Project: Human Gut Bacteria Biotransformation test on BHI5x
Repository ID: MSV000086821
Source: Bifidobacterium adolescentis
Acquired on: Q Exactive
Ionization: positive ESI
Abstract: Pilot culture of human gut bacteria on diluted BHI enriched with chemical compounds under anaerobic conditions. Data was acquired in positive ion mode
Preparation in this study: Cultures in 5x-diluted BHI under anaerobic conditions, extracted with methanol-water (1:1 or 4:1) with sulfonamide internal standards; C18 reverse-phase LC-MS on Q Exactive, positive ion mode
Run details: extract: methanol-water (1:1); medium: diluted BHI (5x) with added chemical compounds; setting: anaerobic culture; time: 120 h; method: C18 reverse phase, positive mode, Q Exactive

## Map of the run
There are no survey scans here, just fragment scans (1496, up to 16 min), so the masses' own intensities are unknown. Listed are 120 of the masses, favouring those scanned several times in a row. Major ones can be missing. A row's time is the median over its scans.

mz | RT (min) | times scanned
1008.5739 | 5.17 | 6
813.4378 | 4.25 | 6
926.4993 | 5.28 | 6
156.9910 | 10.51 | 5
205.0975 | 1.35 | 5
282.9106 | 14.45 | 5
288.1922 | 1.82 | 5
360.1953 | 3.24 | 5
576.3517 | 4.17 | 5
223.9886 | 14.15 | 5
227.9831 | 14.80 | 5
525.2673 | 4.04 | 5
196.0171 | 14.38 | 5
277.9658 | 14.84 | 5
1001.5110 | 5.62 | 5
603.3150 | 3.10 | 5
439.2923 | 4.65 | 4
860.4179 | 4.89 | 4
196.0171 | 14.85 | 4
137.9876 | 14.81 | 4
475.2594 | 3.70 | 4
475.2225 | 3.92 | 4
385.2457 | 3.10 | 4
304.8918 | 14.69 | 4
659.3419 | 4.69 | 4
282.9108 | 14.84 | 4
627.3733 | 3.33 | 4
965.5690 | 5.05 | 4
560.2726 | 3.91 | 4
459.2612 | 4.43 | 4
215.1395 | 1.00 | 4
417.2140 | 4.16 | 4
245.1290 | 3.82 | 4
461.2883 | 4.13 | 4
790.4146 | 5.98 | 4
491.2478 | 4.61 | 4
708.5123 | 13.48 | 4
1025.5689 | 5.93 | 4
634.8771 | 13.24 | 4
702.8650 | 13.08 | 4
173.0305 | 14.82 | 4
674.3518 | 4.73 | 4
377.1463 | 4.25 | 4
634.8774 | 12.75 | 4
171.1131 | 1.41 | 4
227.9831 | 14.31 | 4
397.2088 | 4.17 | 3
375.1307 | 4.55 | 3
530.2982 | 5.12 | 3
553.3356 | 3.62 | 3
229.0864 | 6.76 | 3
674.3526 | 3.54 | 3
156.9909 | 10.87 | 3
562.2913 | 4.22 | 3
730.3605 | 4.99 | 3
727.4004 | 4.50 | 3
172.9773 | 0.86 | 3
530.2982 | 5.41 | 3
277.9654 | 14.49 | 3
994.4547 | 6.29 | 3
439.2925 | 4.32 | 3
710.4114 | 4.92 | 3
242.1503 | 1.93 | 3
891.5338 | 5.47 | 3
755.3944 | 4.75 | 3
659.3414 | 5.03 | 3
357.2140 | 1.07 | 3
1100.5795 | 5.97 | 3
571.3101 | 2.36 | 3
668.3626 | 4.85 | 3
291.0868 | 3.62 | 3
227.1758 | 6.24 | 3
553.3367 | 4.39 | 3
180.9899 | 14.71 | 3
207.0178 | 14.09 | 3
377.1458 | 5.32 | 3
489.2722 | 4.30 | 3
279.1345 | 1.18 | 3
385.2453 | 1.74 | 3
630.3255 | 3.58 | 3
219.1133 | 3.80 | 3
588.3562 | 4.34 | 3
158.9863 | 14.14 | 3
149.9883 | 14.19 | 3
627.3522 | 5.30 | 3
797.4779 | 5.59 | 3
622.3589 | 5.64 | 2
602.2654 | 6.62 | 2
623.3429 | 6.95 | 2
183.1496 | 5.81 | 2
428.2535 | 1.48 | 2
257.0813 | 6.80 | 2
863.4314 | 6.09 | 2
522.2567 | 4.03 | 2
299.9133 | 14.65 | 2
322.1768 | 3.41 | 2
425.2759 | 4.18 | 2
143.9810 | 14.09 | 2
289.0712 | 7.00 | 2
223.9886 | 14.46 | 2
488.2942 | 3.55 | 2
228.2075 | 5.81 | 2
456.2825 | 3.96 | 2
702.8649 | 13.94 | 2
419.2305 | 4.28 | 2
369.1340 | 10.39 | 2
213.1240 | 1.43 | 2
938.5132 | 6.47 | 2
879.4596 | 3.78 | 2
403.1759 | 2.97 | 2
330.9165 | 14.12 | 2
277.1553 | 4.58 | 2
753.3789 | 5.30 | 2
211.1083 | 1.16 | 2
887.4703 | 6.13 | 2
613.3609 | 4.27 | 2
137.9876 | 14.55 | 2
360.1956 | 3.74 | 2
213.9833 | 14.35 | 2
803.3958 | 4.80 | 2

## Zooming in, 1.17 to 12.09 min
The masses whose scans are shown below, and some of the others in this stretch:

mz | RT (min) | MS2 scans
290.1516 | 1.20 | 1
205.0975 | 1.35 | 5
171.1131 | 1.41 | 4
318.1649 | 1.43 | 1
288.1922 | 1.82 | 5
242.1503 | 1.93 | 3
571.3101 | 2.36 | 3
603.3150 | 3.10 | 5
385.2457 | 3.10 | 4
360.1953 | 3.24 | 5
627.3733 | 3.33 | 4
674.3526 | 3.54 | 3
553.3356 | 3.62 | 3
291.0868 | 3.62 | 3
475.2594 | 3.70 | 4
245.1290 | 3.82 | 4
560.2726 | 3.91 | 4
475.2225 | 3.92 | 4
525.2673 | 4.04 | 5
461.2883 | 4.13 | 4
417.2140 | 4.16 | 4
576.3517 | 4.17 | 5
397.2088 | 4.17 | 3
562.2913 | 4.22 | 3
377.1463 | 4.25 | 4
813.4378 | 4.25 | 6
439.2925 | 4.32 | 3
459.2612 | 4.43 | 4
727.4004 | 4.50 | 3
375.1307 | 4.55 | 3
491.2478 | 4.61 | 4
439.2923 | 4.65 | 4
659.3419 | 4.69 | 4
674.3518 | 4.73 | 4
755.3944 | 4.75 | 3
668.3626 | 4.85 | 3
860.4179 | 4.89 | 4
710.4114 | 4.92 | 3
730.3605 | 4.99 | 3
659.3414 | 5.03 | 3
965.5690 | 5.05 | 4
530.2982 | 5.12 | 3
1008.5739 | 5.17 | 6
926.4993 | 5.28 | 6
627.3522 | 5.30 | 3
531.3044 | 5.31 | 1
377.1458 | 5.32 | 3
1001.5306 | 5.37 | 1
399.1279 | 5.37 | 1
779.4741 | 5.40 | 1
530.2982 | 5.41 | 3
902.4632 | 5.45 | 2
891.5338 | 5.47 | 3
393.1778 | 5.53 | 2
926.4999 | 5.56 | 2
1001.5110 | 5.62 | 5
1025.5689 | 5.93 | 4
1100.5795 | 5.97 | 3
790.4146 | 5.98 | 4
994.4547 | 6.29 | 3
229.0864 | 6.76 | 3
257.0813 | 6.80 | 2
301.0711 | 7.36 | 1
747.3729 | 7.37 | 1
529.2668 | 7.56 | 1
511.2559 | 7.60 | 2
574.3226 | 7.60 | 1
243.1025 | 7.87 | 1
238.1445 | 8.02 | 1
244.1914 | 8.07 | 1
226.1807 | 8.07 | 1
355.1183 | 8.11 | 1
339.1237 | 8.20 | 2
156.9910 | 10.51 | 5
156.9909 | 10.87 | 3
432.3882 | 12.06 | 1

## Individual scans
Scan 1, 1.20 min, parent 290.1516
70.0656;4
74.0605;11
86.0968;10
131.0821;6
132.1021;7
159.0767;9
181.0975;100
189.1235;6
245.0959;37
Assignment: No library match. No confident formula. By mass alone: 159.0767 C6H11N2O3+, 132.1021 C6H14NO2+, 131.0821 C5H11N2O2+, 86.0968 C5H12N+, 74.0605 C3H8NO+.

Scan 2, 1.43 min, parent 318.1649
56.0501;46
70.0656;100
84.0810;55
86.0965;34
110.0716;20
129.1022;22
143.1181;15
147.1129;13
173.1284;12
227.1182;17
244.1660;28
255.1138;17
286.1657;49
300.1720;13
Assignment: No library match. No confident formula. By mass alone: 173.1284 C8H17N2O2+, 147.1129 C6H15N2O2+, 143.1181 C7H15N2O+, 129.1022 C6H13N2O+, 110.0716 C5H8N3+, 86.0965 C5H12N+, 84.0810 C5H10N+, 70.0656 C4H8N+.

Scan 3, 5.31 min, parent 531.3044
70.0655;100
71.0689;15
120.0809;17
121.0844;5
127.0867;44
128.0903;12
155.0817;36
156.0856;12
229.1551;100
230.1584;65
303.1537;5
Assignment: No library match. No confident formula. By mass alone: 155.0817 C7H11N2O2+, 127.0867 C6H11N2O+, 120.0809 C8H10N+, 70.0655 C4H8N+.

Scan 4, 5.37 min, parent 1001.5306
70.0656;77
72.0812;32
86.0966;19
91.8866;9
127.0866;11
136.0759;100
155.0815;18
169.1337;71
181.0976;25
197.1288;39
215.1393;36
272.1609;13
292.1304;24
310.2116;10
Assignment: Likely CC(C)CC(NC(=O)C(NC(=O)C1CCCN1C(=O)C(CCC(=O)O)NC(=O)C(CCC(N)=O)NC(=O)C(N)Cc1ccc(O)cc1)C(C)C)C(=O)NCC(=O)N1CCCC1C(=O)NC(C(=O)O)C(C)C or a close isomer (C47H72N10O14, [M+H]+). Estimated probability 0.72. Likely class: Carboxylic acids and derivatives.
Annotated peaks: 310.2116 C14H26N6O2+•; 272.1609 C12H22N3O4+; 215.1393 C10H19N2O3+; 197.1288 C10H17N2O2+; 181.0976 C9H13N2O2+; 169.1337 C9H17N2O+; 155.0815 C7H11N2O2+; 136.0759 C8H10NO+; 127.0866 C6H11N2O+; 86.0966 C5H12N+; 72.0812 C4H10N+; 70.0656 C4H8N+

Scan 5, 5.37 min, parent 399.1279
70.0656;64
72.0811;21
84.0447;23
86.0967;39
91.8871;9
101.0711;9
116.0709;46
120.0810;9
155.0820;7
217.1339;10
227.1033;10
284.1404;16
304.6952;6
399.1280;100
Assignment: Tentatively Riboflavin, Cc1cc2nc3c(=O)[nH]c(=O)nc-3n(CC(O)C(O)C(O)CO)c2cc1C or a related isomer (C17H20N4O6, [M+Na]+). Another ion of the same compound would help confirm this. Estimated probability 0.53.
Annotated peaks: 399.1280 precursor; 284.1404 C16H18N3O2+; 227.1033 C10H15N2O4+; 217.1339 C13H17N2O+; 155.0820 C7H11N2O2+; 120.0810 C8H10N+; 116.0709 C5H10NO2+; 101.0711 C4H9N2O+; 86.0967 C5H12N+; 84.0447 C4H6NO+; 72.0811 C4H10N+; 70.0656 C4H8N+

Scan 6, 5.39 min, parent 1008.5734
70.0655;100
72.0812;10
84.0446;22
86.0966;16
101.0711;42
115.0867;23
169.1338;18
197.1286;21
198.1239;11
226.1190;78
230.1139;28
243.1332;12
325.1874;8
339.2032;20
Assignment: Best ion formula, uncertain: C46H78N11O14+. Estimated probability 0.89.
Annotated peaks: 339.2032 C16H27N4O4+; 325.1874 C15H25N4O4+; 243.1332 C9H17N5O3+•; 230.1139 C9H16N3O4+; 226.1190 C10H16N3O3+; 198.1239 C9H16N3O2+; 197.1286 C10H17N2O2+; 169.1338 C9H17N2O+; 115.0867 C5H11N2O+; 101.0711 C4H9N2O+; 86.0966 C5H12N+; 84.0446 C4H6NO+; 72.0812 C4H10N+; 70.0655 C4H8N+

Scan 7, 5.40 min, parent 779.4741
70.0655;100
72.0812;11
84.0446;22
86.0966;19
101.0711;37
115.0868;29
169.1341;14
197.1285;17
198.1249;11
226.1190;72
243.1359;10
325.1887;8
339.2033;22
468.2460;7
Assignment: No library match. No confident formula. By mass alone: 169.1341 C9H17N2O+, 115.0868 C5H11N2O+, 101.0711 C4H9N2O+, 86.0966 C5H12N+, 84.0446 C4H6NO+, 72.0812 C4H10N+, 70.0655 C4H8N+.

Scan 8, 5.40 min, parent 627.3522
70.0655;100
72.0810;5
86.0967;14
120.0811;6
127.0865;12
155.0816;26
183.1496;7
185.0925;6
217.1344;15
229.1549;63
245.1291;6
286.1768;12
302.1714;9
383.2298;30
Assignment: Likely Isoleucine, L-prolyl-phenylalanyl-prolylglycyl-prolyl-, CCC(C)C(NC(=O)C1CCCN1C(=O)CNC(=O)C1CCCN1C(=O)C(Cc1ccccc1)NC(=O)C1CCCN1)C(=O)O or a close isomer (C32H46N6O7, [M+H]+). Estimated probability 0.74. Likely class: Polypeptides.
Annotated peaks: 383.2298 C18H31N4O5+; 302.1714 C13H24N3O5+; 286.1768 C13H24N3O4+; 245.1291 C14H17N2O2+; 229.1549 C11H21N2O3+; 217.1344 C13H17N2O+; 185.0925 C8H13N2O3+; 183.1496 C10H19N2O+; 155.0816 C7H11N2O2+; 127.0865 C6H11N2O+; 120.0811 C8H10N+; 86.0967 C5H12N+; 72.0810 C4H10N+; 70.0655 C4H8N+

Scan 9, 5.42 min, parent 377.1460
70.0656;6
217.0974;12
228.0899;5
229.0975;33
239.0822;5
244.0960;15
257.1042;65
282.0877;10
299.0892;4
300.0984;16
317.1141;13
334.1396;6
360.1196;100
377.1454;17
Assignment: Elutes with scan 5, and together they fit one molecule, C17H20N4O6, as [M+Na]+ there and [M+H]+ here. [M+H]+ of C17H20N4O6, probably Riboflavin, Cc1cc2nc3c(=O)[nH]c(=O)nc-3n(CC(O)C(O)C(O)CO)c2cc1C. Estimated probability 0.83. Likely class: Pteridines and derivatives.
Annotated peaks: 377.1454 precursor; 360.1196 C17H18N3O6+; 334.1396 C16H20N3O5+; 317.1141 C16H17N2O5+; 300.0984 C15H14N3O4+; 282.0877 C15H12N3O3+; 257.1042 C13H13N4O2+; 244.0960 C12H12N4O2+•; 239.0822 C14H11N2O2+; 229.0975 C13H13N2O2+; 217.0974 C12H13N2O2+; 70.0656 C4H8N+
Structure candidates for C17H20N4O6 [M+H]+, most likely first: Riboflavin, Cc1cc2nc3c(=O)[nH]c(=O)nc-3n(CC(O)C(O)C(O)CO)c2cc1C: 83%; something else: 17%

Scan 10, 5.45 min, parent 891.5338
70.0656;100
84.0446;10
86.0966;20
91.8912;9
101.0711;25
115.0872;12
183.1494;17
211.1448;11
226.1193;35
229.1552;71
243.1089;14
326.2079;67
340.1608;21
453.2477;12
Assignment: Tentatively CCC(C)C(NC(=O)C(CC(N)=O)NC(=O)C(CCC(N)=O)NC(=O)C1CCCN1C(=O)C(N)CC(C)C)C(=O)N1CCCC1C(=O)N1CCCC1C(=O)NC(CC(C)C)C(=O)O or a related isomer (C42H70N10O11, [M+H]+). Estimated probability 0.52.
Annotated peaks: 340.1608 C13H26NO9+; 326.2079 C16H28N3O4+; 243.1089 C9H15N4O4+; 229.1552 C11H21N2O3+; 226.1193 C10H16N3O3+; 211.1448 C11H19N2O2+; 183.1494 C10H19N2O+; 115.0872 C5H11N2O+; 101.0711 C4H9N2O+; 86.0966 C5H12N+; 84.0446 C4H6NO+; 70.0656 C4H8N+
Structure candidates for C42H70N10O11 [M+H]+, most likely first: CCC(C)C(NC(=O)C(CC(N)=O)NC(=O)C(CCC(N)=O)NC(=O)C1CCCN1C(=O)C(N)CC(C)C)C(=O)N1CCCC1C(=O)N1CCCC1C(=O)NC(CC(C)C)C(=O)O: 35%; something else: 65%

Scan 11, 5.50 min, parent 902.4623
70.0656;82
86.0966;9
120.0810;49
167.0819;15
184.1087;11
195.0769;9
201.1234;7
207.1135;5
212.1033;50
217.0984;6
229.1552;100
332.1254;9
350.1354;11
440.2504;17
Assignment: Tentatively CCC(C)C(NC(=O)C1CCCN1C(=O)C(CC(N)=O)NC(=O)C1CCCN1C(=O)C(NC(=O)C(CC(=O)O)NC(=O)C(CO)NC(=O)C(N)Cc1ccccc1)C(C)CC)C(=O)O or a related isomer (C42H63N9O13, [M+H]+). Estimated probability 0.51. Likely class: Peptidomimetics.
Annotated peaks: 229.1552 C11H21N2O3+; 217.0984 C12H13N2O2+; 212.1033 C9H14N3O3+; 207.1135 C11H15N2O2+; 201.1234 C9H17N2O3+; 195.0769 C9H11N2O3+; 184.1087 C8H14N3O2+; 167.0819 C8H11N2O2+; 120.0810 C8H10N+; 86.0966 C5H12N+; 70.0656 C4H8N+
Structure candidates for C42H63N9O13 [M+H]+, most likely first: CCC(C)C(NC(=O)C1CCCN1C(=O)C(CC(N)=O)NC(=O)C1CCCN1C(=O)C(NC(=O)C(CC(=O)O)NC(=O)C(CO)NC(=O)C(N)Cc1ccccc1)C(C)CC)C(=O)O: 28%; CCC(C)C(NC(=O)C(CC(=O)O)NC(=O)C(CO)NC(=O)C(N)Cc1ccccc1)C(=O)N1CCCC1C(=O)NC(CC(N)=O)C(=O)N1CCCC1C(=O)NC(CC(C)C)C(=O)O (in silico): 3%; something else: 69%

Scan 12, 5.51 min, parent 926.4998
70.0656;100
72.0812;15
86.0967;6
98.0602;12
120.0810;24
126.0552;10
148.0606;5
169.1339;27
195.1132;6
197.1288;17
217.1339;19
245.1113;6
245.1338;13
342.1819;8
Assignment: Tentatively CCC(C)C(NC(=O)C(Cc1ccccc1)NC(=O)C1CCCN1C(=O)C1CCCN1C(=O)C(N)C(C)C)C(=O)NC(CCC(N)=O)C(=O)N1CCCC1C(=O)NC(CCC(=O)O)C(=O)O or a related isomer (C45H67N9O12, [M+H]+). Estimated probability 0.52.
Annotated peaks: 342.1819 C19H24N3O3+; 245.1338 C19H17+; 217.1339 C13H17N2O+; 197.1288 C10H17N2O2+; 195.1132 C10H15N2O2+; 169.1339 C9H17N2O+; 148.0606 C5H10NO4+; 126.0552 C6H8NO2+; 120.0810 C8H10N+; 98.0602 C5H8NO+; 86.0967 C5H12N+; 72.0812 C4H10N+; 70.0656 C4H8N+
Structure candidates for C45H67N9O12 [M+H]+, most likely first: CCC(C)C(NC(=O)C(Cc1ccccc1)NC(=O)C1CCCN1C(=O)C1CCCN1C(=O)C(N)C(C)C)C(=O)NC(CCC(N)=O)C(=O)N1CCCC1C(=O)NC(CCC(=O)O)C(=O)O: 15%; CC(C)CC(NC(=O)C(Cc1ccccc1)NC(=O)C1CCCN1C(=O)C1CCCN1C(=O)C(N)C(C)C)C(=O)NC(CCC(N)=O)C(=O)N1CCCC1C(=O)NC(CCC(=O)O)C(=O)O (in silico): 4%; something else: 81%

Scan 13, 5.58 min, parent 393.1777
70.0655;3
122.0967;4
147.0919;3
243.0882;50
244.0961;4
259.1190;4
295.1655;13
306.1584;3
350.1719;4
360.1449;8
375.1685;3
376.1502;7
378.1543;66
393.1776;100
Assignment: [M+H]+ of C18H24N4O6, probably Cc1cc2c(cc1C)N(CC(O)C(O)C(O)CO)c1[nH]c(=O)[nH]c(=O)c1N2C. Estimated probability 0.72.
Annotated peaks: 393.1776 precursor; 378.1543 C17H22N4O6+•; 376.1502 C18H22N3O6+; 350.1719 C17H24N3O5+; 295.1655 C15H23N2O4+; 243.0882 C12H11N4O2+; 147.0919 C9H11N2+; 122.0967 C8H12N+; 70.0655 C4H8N+
Structure candidates for C18H24N4O6 [M+H]+, most likely first: Cc1cc2c(cc1C)N(CC(O)C(O)C(O)CO)c1[nH]c(=O)[nH]c(=O)c1N2C: 72%; something else: 28%

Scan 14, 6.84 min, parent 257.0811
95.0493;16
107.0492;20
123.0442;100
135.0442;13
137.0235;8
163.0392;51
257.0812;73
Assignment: Level 2: Dihydrodaidzein | C15H12O4 | [M+H]+ | c1cc(O)ccc1C1COc2cc(O)ccc2C1=O. Compound class: Phenylpropanoids and polyketides > Isoflavonoids.
Annotated peaks: 257.0812 precursor; 163.0392 C9H7O3+; 137.0235 C7H5O3+; 135.0442 C8H7O2+; 123.0442 C7H7O2+; 107.0492 C7H7O+; 95.0493 C6H7O+

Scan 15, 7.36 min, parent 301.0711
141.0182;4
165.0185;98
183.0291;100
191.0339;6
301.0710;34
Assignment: The ion is C16H13O6+. Estimated probability 1.00.
Annotated peaks: 301.0710 precursor; 191.0339 C10H7O4+; 183.0291 C8H7O5+; 165.0185 C8H5O4+; 141.0182 C6H5O4+

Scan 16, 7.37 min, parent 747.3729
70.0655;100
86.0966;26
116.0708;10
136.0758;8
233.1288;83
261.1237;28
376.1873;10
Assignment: The ion is C39H51N6O9+. Estimated probability 0.98. Likely class: Polypeptides.
Annotated peaks: 376.1873 C19H26N3O5+; 261.1237 C14H17N2O3+; 233.1288 C13H17N2O2+; 136.0758 C8H10NO+; 116.0708 C5H10NO2+; 86.0966 C5H12N+; 70.0655 C4H8N+

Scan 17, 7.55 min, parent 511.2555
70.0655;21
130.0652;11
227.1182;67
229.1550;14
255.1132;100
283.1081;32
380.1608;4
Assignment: C27H35N4O6+; most likely C27H34N4O6 as [M+H]+. No structure assigned. Estimated probability 0.96.
Annotated peaks: 380.1608 C21H22N3O4+; 283.1081 C16H15N2O3+; 255.1132 C15H15N2O2+; 229.1550 C11H21N2O3+; 227.1182 C14H15N2O+; 130.0652 C9H8N+; 70.0655 C4H8N+

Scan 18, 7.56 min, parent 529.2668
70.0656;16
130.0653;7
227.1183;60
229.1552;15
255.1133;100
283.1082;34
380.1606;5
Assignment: The ion is C27H37N4O7+. Another ion of the same compound would help confirm this. Estimated probability 0.93.
Annotated peaks: 380.1606 C21H22N3O4+; 283.1082 C16H15N2O3+; 255.1133 C15H15N2O2+; 229.1552 C11H21N2O3+; 227.1183 C14H15N2O+; 130.0653 C9H8N+; 70.0656 C4H8N+

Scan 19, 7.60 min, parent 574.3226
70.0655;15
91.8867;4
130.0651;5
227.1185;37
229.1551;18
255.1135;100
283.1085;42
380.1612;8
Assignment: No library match. No confident formula. By mass alone: 130.0651 C9H8N+, 70.0655 C4H8N+.

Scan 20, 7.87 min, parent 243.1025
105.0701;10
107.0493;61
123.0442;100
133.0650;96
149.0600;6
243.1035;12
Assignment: C15H14O3, seen as [M+H]+. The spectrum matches Equol, Oc1ccc(C2COc3cc(O)ccc3C2)cc1 (MSI level 2). Compound class: Isoflavonoids.
Annotated peaks: 243.1035 precursor; 149.0600 C9H9O2+; 133.0650 C9H9O+; 123.0442 C7H7O2+; 107.0493 C7H7O+ hydroxybenzyl; 105.0701 C8H9+

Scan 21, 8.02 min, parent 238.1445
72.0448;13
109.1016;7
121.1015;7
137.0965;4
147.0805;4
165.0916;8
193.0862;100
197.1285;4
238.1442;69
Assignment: C13H20NO3+; most likely C13H19NO3 as [M+H]+. No structure assigned. Estimated probability 0.91.
Annotated peaks: 238.1442 precursor; 193.0862 C11H13O3+; 165.0916 C10H13O2+; 147.0805 C10H11O+; 137.0965 C9H13O+; 121.1015 C9H13+; 109.1016 C8H13+; 72.0448 C3H6NO+
Structure candidates for C13H19NO3 [M+H]+, most likely first: CC1=C(C(=O)N(C)C)C2(CCCCC2)OC1=O: 11%; something else: 89%

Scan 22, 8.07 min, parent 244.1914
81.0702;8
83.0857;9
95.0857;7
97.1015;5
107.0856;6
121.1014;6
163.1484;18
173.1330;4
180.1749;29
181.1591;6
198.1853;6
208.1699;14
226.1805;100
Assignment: C13H26NO3+; most likely C13H25NO3 as [M+H]+. No structure assigned. Estimated probability 0.99. Likely class: Fatty Acyls.
Annotated peaks: 226.1805 C13H24NO2+; 208.1699 C13H22NO+; 198.1853 C12H24NO+; 181.1591 C12H21O+; 180.1749 C12H22N+; 173.1330 C13H17+; 163.1484 C12H19+; 121.1014 C9H13+; 107.0856 C8H11+; 97.1015 C7H13+; 95.0857 C7H11+; 83.0857 C6H11+; 81.0702 C6H9+
Structure candidates for C13H25NO3 [M+H]+, most likely first: 13-amino-13-oxotridecanoic acid, NC(=O)CCCCCCCCCCCC(=O)O (in silico): 21%; something else: 79%

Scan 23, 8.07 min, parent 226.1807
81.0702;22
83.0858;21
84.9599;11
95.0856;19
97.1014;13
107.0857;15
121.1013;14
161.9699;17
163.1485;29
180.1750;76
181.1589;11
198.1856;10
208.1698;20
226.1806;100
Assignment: Appears at about the same time as scan 22, and the two masses fit one molecule, C13H25NO3, as [M+H]+ there and [M+H-H2O]+ here. The ion is then C13H24NO2+.
Annotated peaks: 226.1806 precursor; 208.1698 C13H22NO+; 198.1856 C12H24NO+; 181.1589 C12H21O+; 180.1750 C12H22N+; 163.1485 C12H19+; 121.1013 C9H13+; 107.0857 C8H11+; 97.1014 C7H13+; 95.0856 C7H11+; 83.0858 C6H11+; 81.0702 C6H9+

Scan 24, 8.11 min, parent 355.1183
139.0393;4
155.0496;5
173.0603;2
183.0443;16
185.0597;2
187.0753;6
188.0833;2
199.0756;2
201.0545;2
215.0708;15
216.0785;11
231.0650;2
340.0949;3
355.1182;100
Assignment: C20H19O6+; most likely C20H18O6 as [M+H]+. No structure assigned. Estimated probability 0.94.
Annotated peaks: 355.1182 precursor; 340.0949 C19H16O6+•; 231.0650 C13H11O4+; 216.0785 C13H12O3+•; 215.0708 C13H11O3+; 201.0545 C12H9O3+; 199.0756 C13H11O2+; 188.0833 C12H12O2+•; 187.0753 C12H11O2+; 185.0597 C12H9O2+; 183.0443 C12H7O2+; 173.0603 C11H9O2+; 155.0496 C11H7O+; 139.0393 C7H7O3+

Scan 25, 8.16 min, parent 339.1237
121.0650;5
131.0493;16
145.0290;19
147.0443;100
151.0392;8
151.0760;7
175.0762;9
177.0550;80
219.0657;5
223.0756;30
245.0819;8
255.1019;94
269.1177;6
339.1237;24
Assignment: Demethoxycurcumin, C20H18O5, [M+H]+, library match (level 2). SMILES COc1cc(C=CC(=O)CC(=O)C=Cc2ccc(O)cc2)ccc1O. Compound class: Phenylpropanoids and polyketides / Diarylheptanoids.
Annotated peaks: 339.1237 precursor; 269.1177 C17H17O3+; 255.1019 C16H15O3+; 245.0819 C14H13O4+; 223.0756 C15H11O2+; 219.0657 C12H11O4+; 177.0550 C10H9O3+ feruloyl acylium; 175.0762 C11H11O2+; 151.0760 C9H11O2+; 151.0392 C8H7O3+; 147.0443 C9H7O2+ coumaroyl acylium; 145.0290 C9H5O2+; 131.0493 C9H7O+; 121.0650 C8H9O+

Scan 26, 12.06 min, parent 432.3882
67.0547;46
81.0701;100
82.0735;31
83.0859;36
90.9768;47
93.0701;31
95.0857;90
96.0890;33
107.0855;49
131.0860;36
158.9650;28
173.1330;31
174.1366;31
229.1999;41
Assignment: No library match. No confident formula. By mass alone: 173.1330 C13H17+, 131.0860 C10H11+, 107.0855 C8H11+, 95.0857 C7H11+, 93.0701 C7H9+, 83.0859 C6H11+, 81.0701 C6H9+, 67.0547 C5H7+.

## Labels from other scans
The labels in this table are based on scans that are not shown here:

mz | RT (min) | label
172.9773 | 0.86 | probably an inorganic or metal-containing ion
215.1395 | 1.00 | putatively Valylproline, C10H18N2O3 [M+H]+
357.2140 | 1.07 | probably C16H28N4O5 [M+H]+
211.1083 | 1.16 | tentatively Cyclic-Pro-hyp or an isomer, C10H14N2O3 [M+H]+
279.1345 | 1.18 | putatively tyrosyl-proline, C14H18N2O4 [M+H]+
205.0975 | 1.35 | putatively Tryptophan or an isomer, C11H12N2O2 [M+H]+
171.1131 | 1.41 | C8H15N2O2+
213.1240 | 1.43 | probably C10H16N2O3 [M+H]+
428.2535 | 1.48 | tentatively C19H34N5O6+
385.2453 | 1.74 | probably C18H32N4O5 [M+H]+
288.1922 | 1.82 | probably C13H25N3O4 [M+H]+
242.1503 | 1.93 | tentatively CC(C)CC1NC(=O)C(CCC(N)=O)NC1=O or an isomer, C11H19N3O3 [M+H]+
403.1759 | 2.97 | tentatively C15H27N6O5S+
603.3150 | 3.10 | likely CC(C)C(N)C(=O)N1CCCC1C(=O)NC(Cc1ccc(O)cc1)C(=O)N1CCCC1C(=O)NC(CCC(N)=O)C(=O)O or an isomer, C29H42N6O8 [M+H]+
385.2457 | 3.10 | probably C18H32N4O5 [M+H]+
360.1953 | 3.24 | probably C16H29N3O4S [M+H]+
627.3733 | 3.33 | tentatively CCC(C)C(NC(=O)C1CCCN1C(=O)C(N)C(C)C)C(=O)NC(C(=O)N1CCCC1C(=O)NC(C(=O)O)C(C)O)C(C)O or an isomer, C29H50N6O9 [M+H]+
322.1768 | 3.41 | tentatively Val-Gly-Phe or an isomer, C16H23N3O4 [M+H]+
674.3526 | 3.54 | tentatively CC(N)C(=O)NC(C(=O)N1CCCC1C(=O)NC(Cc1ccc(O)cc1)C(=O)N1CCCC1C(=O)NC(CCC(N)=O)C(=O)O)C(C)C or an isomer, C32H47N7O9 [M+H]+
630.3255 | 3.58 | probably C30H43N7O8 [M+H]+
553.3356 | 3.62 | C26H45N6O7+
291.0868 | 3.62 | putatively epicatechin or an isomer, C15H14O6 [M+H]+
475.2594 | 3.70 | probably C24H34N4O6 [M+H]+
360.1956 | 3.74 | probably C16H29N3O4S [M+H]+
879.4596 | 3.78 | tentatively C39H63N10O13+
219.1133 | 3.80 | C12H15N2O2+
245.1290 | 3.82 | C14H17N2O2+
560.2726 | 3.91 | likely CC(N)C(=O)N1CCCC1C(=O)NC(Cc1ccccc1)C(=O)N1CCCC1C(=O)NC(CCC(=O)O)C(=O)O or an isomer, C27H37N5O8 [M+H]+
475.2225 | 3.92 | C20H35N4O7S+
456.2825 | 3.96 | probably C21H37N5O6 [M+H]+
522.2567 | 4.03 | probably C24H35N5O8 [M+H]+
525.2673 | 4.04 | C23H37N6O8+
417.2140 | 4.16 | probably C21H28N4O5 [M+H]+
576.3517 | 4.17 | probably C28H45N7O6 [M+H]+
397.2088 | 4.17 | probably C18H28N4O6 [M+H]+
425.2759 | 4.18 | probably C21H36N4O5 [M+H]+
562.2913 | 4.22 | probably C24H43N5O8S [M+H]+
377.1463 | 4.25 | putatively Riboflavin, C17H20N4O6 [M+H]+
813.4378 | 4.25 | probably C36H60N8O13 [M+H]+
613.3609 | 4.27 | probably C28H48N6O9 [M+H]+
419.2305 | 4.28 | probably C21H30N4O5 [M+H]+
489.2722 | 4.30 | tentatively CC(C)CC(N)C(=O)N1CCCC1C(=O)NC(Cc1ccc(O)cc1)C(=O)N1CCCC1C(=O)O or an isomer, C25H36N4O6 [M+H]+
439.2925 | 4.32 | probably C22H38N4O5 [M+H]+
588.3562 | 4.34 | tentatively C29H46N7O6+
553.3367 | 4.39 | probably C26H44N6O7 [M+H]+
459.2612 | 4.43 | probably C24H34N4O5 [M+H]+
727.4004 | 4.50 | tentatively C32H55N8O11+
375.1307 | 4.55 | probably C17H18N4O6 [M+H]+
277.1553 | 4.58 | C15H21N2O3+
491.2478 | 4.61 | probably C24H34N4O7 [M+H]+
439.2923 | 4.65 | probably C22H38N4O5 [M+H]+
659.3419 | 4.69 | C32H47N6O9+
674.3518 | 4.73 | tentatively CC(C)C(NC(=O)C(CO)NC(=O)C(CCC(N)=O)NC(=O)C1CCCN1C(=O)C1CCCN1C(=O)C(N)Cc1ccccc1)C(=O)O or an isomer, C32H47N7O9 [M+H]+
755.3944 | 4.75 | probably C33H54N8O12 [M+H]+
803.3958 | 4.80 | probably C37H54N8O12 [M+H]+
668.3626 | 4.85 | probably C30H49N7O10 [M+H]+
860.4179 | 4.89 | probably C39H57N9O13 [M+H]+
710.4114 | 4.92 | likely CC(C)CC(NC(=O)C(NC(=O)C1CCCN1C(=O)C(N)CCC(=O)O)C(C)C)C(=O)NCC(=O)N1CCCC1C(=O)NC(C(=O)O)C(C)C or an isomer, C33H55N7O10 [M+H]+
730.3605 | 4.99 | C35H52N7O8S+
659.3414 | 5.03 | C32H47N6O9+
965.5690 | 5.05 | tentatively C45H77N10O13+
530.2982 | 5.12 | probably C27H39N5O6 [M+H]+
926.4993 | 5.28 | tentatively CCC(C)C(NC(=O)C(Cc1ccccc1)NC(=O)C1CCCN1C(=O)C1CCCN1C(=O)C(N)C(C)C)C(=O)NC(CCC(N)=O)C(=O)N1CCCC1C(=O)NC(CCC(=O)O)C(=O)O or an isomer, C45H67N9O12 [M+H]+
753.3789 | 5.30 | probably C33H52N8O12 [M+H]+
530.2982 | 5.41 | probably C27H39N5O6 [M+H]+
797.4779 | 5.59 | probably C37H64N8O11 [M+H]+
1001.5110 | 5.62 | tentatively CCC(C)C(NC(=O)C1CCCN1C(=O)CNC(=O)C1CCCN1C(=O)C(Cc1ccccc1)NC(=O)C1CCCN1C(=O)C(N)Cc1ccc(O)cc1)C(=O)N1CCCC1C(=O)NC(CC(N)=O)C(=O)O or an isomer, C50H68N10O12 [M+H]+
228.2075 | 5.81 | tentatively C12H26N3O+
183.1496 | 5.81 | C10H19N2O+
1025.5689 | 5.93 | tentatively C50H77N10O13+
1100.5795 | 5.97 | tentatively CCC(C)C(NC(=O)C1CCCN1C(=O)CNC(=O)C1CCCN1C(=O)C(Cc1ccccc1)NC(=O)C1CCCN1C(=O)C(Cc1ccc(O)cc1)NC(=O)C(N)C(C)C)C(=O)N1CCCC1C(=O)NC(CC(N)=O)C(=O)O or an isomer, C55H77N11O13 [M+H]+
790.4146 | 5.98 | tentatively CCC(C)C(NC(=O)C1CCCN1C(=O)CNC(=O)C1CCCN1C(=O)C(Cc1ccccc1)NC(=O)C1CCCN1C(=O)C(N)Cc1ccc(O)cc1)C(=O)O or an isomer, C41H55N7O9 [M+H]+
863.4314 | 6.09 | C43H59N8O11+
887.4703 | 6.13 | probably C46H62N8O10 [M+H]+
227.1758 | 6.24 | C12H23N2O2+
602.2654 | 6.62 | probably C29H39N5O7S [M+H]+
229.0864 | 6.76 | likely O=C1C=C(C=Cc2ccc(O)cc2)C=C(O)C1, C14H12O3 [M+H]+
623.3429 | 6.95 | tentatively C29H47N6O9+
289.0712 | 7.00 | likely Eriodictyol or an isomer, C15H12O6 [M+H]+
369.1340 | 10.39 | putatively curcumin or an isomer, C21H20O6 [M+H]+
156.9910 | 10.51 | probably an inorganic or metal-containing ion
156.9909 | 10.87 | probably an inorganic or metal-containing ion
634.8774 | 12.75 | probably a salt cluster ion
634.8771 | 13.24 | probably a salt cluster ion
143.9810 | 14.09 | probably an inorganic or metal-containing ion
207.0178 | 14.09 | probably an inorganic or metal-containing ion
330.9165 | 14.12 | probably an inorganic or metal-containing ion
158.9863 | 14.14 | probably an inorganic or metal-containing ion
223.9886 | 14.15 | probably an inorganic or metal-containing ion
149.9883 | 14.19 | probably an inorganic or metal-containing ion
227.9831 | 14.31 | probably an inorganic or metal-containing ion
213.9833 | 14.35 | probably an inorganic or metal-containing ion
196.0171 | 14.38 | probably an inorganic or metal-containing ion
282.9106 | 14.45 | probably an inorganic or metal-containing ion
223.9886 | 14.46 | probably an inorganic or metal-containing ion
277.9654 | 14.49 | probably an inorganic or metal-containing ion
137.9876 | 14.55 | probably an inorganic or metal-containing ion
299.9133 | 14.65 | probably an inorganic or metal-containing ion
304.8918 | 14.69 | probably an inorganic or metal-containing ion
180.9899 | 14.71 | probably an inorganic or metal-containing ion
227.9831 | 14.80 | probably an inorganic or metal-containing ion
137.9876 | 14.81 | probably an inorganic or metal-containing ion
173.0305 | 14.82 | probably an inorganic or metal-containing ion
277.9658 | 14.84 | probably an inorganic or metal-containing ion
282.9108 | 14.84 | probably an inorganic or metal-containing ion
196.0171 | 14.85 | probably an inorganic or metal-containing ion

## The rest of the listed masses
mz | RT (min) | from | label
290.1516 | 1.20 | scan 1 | unknown
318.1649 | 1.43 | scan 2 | unknown
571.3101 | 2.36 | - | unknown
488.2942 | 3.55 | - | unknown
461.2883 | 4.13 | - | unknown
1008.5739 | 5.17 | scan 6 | tentatively C46H78N11O14+
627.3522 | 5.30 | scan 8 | likely Isoleucine, L-prolyl-phenylalanyl-prolylglycyl-prolyl- or an isomer, C32H46N6O7 [M+H]+
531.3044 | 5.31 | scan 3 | unknown
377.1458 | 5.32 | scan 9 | likely Riboflavin, C17H20N4O6 [M+H]+
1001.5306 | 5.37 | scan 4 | likely CC(C)CC(NC(=O)C(NC(=O)C1CCCN1C(=O)C(CCC(=O)O)NC(=O)C(CCC(N)=O)NC(=O)C(N)Cc1ccc(O)cc1)C(C)C)C(=O)NCC(=O)N1CCCC1C(=O)NC(C(=O)O)C(C)C or an isomer, C47H72N10O14 [M+H]+
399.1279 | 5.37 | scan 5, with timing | probably [M+Na]+ of the molecule that gives 377.1458 (likely Riboflavin)
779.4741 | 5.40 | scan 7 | unknown
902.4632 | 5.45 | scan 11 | tentatively CCC(C)C(NC(=O)C1CCCN1C(=O)C(CC(N)=O)NC(=O)C1CCCN1C(=O)C(NC(=O)C(CC(=O)O)NC(=O)C(CO)NC(=O)C(N)Cc1ccccc1)C(C)CC)C(=O)O or an isomer, C42H63N9O13 [M+H]+
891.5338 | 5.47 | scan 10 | tentatively CCC(C)C(NC(=O)C(CC(N)=O)NC(=O)C(CCC(N)=O)NC(=O)C1CCCN1C(=O)C(N)CC(C)C)C(=O)N1CCCC1C(=O)N1CCCC1C(=O)NC(CC(C)C)C(=O)O or an isomer, C42H70N10O11 [M+H]+
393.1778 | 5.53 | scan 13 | likely Cc1cc2c(cc1C)N(CC(O)C(O)C(O)CO)c1[nH]c(=O)[nH]c(=O)c1N2C, C18H24N4O6 [M+H]+
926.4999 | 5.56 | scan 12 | tentatively CCC(C)C(NC(=O)C(Cc1ccccc1)NC(=O)C1CCCN1C(=O)C1CCCN1C(=O)C(N)C(C)C)C(=O)NC(CCC(N)=O)C(=O)N1CCCC1C(=O)NC(CCC(=O)O)C(=O)O or an isomer, C45H67N9O12 [M+H]+
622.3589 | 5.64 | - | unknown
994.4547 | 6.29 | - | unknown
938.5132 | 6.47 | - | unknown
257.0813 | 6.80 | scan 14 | putatively Dihydrodaidzein, C15H12O4 [M+H]+
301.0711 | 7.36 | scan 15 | C16H13O6+
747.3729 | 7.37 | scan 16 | C39H51N6O9+
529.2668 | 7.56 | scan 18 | probably C27H37N4O7+
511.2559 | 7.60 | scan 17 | probably C27H34N4O6 [M+H]+
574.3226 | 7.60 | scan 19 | unknown
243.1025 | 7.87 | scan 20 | putatively Equol, C15H14O3 [M+H]+
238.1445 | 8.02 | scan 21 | probably C13H19NO3 [M+H]+
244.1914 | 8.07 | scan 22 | probably C13H25NO3 [M+H]+
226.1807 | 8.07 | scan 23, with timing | probably [M+H-H2O]+ of the molecule that gives 244.1914 (C13H25NO3)
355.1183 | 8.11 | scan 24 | probably C20H18O6 [M+H]+
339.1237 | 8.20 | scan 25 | putatively Demethoxycurcumin, C20H18O5 [M+H]+
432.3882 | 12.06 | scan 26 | unknown
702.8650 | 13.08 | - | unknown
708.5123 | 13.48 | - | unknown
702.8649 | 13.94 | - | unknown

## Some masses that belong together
- At 5.32 min, 2 masses probably come from one molecule, likely Riboflavin (C17H20N4O6): 377.1458 [M+H]+ and 399.1279 [M+Na]+.
- At 8.07 min, 2 masses probably come from one molecule, C13H25NO3: 244.1914 [M+H]+ and 226.1807 [M+H-H2O]+.